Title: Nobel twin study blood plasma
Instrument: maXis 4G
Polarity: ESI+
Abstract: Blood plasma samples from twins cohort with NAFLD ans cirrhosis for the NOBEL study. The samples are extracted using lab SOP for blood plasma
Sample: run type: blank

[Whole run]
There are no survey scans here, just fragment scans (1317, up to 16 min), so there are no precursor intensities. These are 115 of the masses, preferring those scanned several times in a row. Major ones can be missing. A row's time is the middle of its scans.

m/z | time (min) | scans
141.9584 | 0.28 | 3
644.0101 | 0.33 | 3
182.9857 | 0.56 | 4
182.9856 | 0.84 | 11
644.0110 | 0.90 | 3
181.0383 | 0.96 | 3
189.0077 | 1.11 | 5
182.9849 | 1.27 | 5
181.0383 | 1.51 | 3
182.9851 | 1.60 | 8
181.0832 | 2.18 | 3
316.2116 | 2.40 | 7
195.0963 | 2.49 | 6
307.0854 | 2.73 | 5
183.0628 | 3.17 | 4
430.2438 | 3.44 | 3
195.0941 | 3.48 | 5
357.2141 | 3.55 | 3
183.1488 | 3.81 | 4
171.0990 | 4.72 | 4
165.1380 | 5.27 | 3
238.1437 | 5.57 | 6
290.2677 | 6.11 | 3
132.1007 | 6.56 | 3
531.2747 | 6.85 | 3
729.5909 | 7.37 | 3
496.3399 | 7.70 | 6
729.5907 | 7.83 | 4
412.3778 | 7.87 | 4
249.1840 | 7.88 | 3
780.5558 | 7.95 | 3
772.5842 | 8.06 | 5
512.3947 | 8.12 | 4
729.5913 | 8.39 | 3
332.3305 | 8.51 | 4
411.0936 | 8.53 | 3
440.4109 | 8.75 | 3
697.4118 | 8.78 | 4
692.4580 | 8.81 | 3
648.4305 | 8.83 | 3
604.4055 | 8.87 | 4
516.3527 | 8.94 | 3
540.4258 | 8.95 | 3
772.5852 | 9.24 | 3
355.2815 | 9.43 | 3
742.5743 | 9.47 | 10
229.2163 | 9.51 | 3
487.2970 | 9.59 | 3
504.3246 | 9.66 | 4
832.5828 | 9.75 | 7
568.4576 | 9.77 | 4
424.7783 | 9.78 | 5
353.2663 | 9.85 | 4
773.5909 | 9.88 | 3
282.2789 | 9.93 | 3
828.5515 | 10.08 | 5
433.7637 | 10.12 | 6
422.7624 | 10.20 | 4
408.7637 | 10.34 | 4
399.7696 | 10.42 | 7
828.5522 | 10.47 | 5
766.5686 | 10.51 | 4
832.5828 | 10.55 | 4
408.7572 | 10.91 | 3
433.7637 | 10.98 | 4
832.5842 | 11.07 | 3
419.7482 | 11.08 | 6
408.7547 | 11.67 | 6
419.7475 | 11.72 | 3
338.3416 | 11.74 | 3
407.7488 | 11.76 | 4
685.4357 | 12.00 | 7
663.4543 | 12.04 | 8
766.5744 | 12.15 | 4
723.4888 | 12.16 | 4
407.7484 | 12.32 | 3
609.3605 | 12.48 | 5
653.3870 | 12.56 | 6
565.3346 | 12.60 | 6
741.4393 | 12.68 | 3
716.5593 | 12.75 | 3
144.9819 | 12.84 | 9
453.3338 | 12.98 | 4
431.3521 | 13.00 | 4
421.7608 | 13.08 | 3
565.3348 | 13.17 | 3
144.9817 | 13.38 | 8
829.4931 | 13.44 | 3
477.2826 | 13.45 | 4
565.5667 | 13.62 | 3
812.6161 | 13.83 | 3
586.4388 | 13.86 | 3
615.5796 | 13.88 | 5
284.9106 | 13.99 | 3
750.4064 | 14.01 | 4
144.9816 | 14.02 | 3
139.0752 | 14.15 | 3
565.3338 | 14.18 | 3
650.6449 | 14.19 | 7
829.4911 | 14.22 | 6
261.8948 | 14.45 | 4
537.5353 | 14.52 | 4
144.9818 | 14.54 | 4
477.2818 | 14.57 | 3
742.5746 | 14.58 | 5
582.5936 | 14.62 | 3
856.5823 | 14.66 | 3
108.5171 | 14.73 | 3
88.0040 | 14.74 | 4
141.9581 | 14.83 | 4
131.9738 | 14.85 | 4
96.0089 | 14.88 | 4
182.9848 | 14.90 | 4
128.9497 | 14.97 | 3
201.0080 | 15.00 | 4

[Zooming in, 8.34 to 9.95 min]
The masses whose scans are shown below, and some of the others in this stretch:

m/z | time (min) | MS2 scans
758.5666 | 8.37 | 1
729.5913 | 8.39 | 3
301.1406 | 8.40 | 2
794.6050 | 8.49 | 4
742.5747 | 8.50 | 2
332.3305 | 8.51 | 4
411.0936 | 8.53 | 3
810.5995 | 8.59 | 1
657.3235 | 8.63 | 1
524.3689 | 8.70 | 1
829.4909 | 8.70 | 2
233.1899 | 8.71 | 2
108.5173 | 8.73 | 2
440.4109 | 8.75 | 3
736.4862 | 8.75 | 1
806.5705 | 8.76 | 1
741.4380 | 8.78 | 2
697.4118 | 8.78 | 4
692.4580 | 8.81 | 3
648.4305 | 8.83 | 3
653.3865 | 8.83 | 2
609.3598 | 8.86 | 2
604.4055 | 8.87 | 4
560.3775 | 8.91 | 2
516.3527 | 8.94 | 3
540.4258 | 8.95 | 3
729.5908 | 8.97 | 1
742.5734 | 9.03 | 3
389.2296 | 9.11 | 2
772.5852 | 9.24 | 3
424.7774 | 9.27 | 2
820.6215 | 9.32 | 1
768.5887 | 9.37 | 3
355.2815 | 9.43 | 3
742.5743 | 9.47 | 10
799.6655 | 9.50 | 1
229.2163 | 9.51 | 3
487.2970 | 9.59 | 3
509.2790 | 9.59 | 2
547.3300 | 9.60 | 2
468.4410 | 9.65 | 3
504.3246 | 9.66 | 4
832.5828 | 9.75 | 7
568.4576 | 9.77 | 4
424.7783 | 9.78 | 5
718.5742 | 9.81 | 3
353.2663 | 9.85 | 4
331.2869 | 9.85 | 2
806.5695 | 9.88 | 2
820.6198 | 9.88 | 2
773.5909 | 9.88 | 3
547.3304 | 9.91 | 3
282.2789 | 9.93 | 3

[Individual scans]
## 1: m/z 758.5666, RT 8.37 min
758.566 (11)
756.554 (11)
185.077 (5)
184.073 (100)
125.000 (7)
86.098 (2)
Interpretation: Lipid: PC 34:2 (C42H80NO8P, [M+H]+).
Peak assignments:
758.566 C42H81NO8P+ precursor
125.000 C2H6O4P+

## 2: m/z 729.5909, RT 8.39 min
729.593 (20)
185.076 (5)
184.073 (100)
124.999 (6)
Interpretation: Lipid SM 36:2;O2 (C41H81N2O6P, [M+H]+); chains and positions are not fixed.
Peak assignments:
729.593 C41H82N2O6P+ precursor
124.999 C2H6O4P+

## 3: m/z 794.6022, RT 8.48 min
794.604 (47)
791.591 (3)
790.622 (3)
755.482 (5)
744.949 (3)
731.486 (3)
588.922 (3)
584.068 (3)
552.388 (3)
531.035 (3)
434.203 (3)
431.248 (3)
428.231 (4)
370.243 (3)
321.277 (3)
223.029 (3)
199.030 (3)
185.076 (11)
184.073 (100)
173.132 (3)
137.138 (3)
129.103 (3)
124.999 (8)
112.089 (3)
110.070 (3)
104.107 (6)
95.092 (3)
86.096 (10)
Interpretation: ether phosphatidylcholine; PC O-38:5; C46H84NO7P; [M+H]+. Sum composition; the individual chains are not resolved.
Peak assignments:
794.604 C46H85NO7P+ precursor
124.999 C2H6O4P+
104.107 C5H14NO+
86.096 C5H12N+

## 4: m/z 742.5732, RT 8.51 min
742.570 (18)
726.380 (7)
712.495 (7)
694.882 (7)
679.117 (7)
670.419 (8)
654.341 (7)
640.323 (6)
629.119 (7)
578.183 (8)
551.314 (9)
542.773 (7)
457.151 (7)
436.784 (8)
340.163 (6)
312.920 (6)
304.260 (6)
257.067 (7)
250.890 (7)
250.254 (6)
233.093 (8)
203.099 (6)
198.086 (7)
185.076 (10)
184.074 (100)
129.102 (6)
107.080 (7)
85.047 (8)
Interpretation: ether phosphatidylcholine; PC O-34:3; C42H80NO7P; [M+H]+. Sum composition; the individual chains are not resolved.
Peak assignments:
742.570 C42H81NO7P+ precursor
233.093 C10H18O4P+

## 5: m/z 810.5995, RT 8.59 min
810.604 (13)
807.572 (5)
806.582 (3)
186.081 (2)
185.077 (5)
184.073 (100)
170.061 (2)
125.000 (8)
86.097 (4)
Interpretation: Fragments are those of a phosphatidylcholine. Mass fits PC 38:4, C46H84NO8P, as [M+H]+.
Peak assignments:
810.604 C46H85NO8P+ precursor
125.000 C2H6O4P+
86.097 C5H12N+

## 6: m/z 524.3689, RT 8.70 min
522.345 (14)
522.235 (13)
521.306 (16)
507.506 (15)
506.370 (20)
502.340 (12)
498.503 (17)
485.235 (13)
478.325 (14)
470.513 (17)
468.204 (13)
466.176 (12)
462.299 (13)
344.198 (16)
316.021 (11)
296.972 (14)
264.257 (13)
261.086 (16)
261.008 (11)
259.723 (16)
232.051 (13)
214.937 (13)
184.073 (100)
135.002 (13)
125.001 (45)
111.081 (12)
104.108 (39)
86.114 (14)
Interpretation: [M+H]+ of LPC 18:0, C26H54NO7P (rule-based lipid annotation).
Peak assignments:
462.299 C23H45NO6P+

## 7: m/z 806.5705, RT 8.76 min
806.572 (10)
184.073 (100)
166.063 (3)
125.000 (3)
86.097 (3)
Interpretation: phosphatidylcholine; PC 38:6; C46H80NO8P; [M+H]+.

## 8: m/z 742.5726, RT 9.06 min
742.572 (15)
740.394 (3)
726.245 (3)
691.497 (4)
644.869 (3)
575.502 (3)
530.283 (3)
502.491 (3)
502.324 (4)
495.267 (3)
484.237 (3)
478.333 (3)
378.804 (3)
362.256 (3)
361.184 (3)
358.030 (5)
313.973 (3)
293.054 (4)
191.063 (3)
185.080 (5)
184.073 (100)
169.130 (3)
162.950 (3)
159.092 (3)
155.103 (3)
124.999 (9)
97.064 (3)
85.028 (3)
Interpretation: Level 3: PC O-34:3 | C42H80NO7P | [M+H]+.
Peak assignments:
742.572 C42H81NO7P+ precursor
124.999 C2H6O4P+

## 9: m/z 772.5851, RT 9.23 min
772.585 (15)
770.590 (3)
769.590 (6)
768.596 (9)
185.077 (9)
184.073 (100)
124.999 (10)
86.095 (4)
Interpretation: Formula only (level 4): ion C43H83NO8P+; adduct uncertain.
Peak assignments:
772.585 C43H83NO8P+ precursor
124.999 C2H6O4P+

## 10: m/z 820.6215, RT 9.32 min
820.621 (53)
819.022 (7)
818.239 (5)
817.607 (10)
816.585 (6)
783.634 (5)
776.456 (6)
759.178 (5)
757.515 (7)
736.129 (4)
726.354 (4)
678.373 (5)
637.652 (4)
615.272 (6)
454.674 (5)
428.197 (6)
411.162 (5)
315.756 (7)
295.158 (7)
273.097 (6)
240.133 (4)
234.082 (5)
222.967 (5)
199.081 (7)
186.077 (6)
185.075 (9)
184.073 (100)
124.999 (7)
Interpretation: ether phosphatidylcholine; PC O-40:6; C48H86NO7P; [M+H]+.
Peak assignments:
820.621 C48H87NO7P+ precursor
428.197 C24H31NO4P+
124.999 C2H6O4P+

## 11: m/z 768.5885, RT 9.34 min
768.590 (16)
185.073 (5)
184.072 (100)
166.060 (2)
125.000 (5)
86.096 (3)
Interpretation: Lipid: PC O-36:4 (C44H82NO7P, [M+H]+).
Peak assignments:
768.590 C44H83NO7P+ precursor
125.000 C2H6O4P+

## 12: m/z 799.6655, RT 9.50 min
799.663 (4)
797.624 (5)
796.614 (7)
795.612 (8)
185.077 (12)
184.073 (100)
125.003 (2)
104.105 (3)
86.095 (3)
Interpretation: Fragments are those of a sphingomyelin. Mass fits SM 41:2;O2, C46H91N2O6P, as [M+H]+.

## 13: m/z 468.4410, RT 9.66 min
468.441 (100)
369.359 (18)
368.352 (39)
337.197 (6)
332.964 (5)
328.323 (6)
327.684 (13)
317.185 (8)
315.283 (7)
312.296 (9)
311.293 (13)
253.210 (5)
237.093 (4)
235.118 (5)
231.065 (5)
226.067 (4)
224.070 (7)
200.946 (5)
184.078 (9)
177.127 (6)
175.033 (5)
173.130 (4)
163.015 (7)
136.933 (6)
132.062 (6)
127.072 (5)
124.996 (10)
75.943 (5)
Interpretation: Best ion formula, uncertain: C29H58NO3+.

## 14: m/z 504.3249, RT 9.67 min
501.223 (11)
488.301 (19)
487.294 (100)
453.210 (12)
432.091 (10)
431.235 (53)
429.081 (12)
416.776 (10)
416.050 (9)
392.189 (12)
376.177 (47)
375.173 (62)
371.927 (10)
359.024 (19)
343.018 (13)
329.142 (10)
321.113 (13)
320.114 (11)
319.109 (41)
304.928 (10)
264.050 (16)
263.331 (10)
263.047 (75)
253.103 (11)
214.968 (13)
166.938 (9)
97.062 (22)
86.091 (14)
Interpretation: Best ion formula, uncertain: C29H47NO4P+. Another ion of the same compound would help confirm this.
Peak assignments:
487.294 C29H44O4P+ loss of NH3
431.235 C25H36O4P+ loss of C4H11N
376.177 C21H29O4P+•
319.109 C17H20O4P+ loss of C12H27N
263.047 C13H12O4P+

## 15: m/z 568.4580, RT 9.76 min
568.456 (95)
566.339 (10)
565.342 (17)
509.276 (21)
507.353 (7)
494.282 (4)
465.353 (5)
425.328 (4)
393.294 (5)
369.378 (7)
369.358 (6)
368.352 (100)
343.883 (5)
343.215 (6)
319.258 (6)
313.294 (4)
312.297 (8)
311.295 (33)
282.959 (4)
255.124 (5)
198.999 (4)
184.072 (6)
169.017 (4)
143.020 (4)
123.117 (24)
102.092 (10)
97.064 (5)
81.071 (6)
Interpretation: Best ion formula, uncertain: C33H62NO6+.
Peak assignments:
568.456 C33H62NO6+ precursor
368.352 C23H46NO2+
311.295 C20H39O2+
123.117 C9H15+
102.092 C5H12NO+
97.064 C6H9O+

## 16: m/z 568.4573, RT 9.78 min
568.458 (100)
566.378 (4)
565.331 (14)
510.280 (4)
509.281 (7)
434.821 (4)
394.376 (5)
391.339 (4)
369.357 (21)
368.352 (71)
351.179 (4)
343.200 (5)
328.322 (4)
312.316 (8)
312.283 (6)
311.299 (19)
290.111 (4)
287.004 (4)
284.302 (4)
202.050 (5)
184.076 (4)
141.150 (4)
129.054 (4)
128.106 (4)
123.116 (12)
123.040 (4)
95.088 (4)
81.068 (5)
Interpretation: Best ion formula, uncertain: C33H62NO6+.
Peak assignments:
568.458 C33H62NO6+ precursor
368.352 C23H46NO2+
328.322 C20H42NO2+
129.054 C6H9O3+
128.106 C7H14NO+
123.116 C9H15+

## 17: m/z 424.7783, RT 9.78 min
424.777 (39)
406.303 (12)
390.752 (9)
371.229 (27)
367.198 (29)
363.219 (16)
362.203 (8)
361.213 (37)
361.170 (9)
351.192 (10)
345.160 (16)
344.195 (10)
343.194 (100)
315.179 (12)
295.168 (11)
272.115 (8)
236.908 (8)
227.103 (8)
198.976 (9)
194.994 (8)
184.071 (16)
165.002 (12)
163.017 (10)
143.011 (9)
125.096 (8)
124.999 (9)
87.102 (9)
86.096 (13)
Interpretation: Unassigned.

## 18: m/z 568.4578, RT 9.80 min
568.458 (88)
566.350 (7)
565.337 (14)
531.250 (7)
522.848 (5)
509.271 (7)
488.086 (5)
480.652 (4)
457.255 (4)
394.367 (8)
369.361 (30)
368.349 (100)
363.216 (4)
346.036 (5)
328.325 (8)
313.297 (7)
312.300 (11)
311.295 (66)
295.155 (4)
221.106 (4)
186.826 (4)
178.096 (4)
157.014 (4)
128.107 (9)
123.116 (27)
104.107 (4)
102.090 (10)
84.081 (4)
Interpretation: Ion C33H62NO6+, likely [M+H]+ of C33H61NO6; structure open. This scan alone may not settle the call.
Peak assignments:
568.458 C33H62NO6+ precursor
394.367 C25H48NO2+ loss of C8H14O4
368.349 C23H46NO2+
311.295 C20H39O2+
128.107 C7H14NO+
123.116 C9H15+
104.107 C5H14NO+
Chance of each structure for C33H61NO6 [M+H]+:
0.18 CCCCCCCCCCCCCCCCCC(=O)OCCN1C(C)(C)CC(OC(=O)CCC(=O)O)CC1(C)C (in silico)
0.82 other

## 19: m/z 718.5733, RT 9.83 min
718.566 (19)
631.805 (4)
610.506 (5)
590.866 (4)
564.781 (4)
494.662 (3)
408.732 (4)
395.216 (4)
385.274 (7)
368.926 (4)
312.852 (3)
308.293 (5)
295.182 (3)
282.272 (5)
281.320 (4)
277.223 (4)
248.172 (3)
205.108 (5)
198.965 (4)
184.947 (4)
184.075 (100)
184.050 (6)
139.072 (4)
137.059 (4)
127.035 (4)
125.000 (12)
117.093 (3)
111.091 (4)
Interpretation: Ion C40H81NO7P+, likely [M+H]+ of C40H80NO7P; structure open. Class: Glycerophospholipids.
Peak assignments:
718.566 C40H81NO7P+ precursor
385.274 C25H37O3+
308.293 C20H38NO+
281.320 C20H41+
125.000 C2H6O4P+

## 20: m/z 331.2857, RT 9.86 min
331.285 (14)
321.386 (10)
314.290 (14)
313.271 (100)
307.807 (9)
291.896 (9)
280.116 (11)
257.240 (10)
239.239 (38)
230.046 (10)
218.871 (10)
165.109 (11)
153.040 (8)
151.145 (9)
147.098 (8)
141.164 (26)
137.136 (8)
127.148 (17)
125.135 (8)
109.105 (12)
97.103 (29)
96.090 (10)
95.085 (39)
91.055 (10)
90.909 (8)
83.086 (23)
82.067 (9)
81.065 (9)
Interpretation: Ion C19H39O4+, likely [M+H]+ of C19H38O4; structure open.
Peak assignments:
331.285 C19H39O4+ precursor
313.271 C19H37O3+ loss of H2O
127.148 C9H19+
95.085 C7H11+
83.086 C6H11+

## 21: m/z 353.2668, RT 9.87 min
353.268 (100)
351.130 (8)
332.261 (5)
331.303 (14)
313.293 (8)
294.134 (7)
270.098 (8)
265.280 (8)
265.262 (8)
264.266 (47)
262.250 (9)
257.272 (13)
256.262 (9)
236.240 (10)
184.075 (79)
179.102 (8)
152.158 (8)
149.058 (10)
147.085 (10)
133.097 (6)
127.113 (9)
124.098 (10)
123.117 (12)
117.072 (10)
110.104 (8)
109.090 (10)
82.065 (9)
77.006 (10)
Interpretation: No confident match or formula.

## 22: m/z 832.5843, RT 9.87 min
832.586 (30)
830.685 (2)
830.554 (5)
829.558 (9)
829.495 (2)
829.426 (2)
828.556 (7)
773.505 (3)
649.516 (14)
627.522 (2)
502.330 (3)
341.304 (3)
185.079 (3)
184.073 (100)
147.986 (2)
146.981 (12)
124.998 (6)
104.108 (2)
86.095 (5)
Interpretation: Ion C48H83NO8P+, likely [M+H]+ of C48H82NO8P; structure open. Class: Glycerophospholipids. This scan alone may not settle the call.

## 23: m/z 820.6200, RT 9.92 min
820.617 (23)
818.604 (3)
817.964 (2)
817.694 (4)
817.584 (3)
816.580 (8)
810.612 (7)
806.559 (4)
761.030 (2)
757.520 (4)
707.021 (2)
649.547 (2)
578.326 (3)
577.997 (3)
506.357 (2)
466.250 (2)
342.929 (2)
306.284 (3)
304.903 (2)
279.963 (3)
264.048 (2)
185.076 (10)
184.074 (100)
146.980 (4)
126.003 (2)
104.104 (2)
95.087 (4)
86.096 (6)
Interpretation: Ion formula C48H87NO7P+; adduct and structure open.

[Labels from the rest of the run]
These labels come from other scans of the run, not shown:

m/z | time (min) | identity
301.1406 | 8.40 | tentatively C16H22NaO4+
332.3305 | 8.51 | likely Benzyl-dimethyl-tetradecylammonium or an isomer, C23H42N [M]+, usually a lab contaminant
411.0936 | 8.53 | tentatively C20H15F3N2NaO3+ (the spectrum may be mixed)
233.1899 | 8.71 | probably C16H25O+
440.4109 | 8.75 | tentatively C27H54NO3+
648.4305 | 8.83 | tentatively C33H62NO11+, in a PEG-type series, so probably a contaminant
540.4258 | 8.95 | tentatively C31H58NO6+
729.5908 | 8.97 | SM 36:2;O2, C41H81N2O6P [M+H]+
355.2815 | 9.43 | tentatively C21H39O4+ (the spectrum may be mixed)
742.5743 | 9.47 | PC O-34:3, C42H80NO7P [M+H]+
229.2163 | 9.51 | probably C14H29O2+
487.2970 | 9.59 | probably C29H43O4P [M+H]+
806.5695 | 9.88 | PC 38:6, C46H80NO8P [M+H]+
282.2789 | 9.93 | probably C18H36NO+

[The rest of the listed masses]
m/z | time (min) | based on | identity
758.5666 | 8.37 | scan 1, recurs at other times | PC 34:2, C42H80NO8P [M+H]+ (perhaps background, or a peak's tail)
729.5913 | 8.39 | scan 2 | SM 36:2;O2, C41H81N2O6P [M+H]+
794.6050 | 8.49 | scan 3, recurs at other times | PC O-38:5, C46H84NO7P [M+H]+ (perhaps background, or a peak's tail)
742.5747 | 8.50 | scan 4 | PC O-34:3, C42H80NO7P [M+H]+
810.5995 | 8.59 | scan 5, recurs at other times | PC 38:4, C46H84NO8P [M+H]+ (perhaps background, or a peak's tail)
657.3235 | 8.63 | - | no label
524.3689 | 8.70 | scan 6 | LPC 18:0, C26H54NO7P [M+H]+
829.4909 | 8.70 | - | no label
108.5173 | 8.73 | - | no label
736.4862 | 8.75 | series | probably a PEG-type polymer or detergent, one of a series 44.026 Da apart in neutral mass
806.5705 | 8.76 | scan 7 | PC 38:6, C46H80NO8P [M+H]+
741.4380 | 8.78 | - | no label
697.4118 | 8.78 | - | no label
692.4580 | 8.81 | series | probably a PEG-type polymer or detergent, one of a series 44.026 Da apart in neutral mass
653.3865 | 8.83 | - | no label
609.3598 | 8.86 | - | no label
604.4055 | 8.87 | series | probably a PEG-type polymer or detergent, one of a series 44.026 Da apart in neutral mass
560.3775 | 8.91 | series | probably a PEG-type polymer or detergent, one of a series 44.026 Da apart in neutral mass
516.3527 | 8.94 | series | probably a PEG-type polymer or detergent, one of a series 44.026 Da apart in neutral mass
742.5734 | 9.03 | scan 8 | PC O-34:3, C42H80NO7P [M+H]+
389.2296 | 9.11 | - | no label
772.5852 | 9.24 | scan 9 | C43H83NO8P+
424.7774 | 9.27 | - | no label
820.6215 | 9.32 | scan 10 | PC O-40:6, C48H86NO7P [M+H]+
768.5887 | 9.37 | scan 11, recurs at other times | PC O-36:4, C44H82NO7P [M+H]+ (perhaps background, or a peak's tail)
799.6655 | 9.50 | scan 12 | SM 41:2;O2, C46H91N2O6P [M+H]+
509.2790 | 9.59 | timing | probably [M+Na]+ of the molecule that gives 487.2970 (C29H43O4P)
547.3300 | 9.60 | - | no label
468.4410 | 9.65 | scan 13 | tentatively C29H58NO3+
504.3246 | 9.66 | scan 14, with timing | probably [M+NH4]+ of the molecule that gives 487.2970 (C29H43O4P)
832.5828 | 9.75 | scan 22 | probably C48H82NO8P [M+H]+
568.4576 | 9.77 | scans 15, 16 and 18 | probably C33H61NO6 [M+H]+
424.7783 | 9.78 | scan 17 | no label
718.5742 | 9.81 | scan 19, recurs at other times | probably C40H80NO7P [M+H]+ (perhaps background, or a peak's tail)
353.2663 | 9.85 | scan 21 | no label
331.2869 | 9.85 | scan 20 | probably C19H38O4 [M+H]+
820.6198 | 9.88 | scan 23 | probably C48H87NO7P+
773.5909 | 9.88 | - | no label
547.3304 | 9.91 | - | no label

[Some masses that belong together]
- At 9.59 min, 3 masses probably come from one molecule, C29H43O4P: 487.2970 [M+H]+, 509.2790 [M+Na]+ and 504.3246 [M+NH4]+.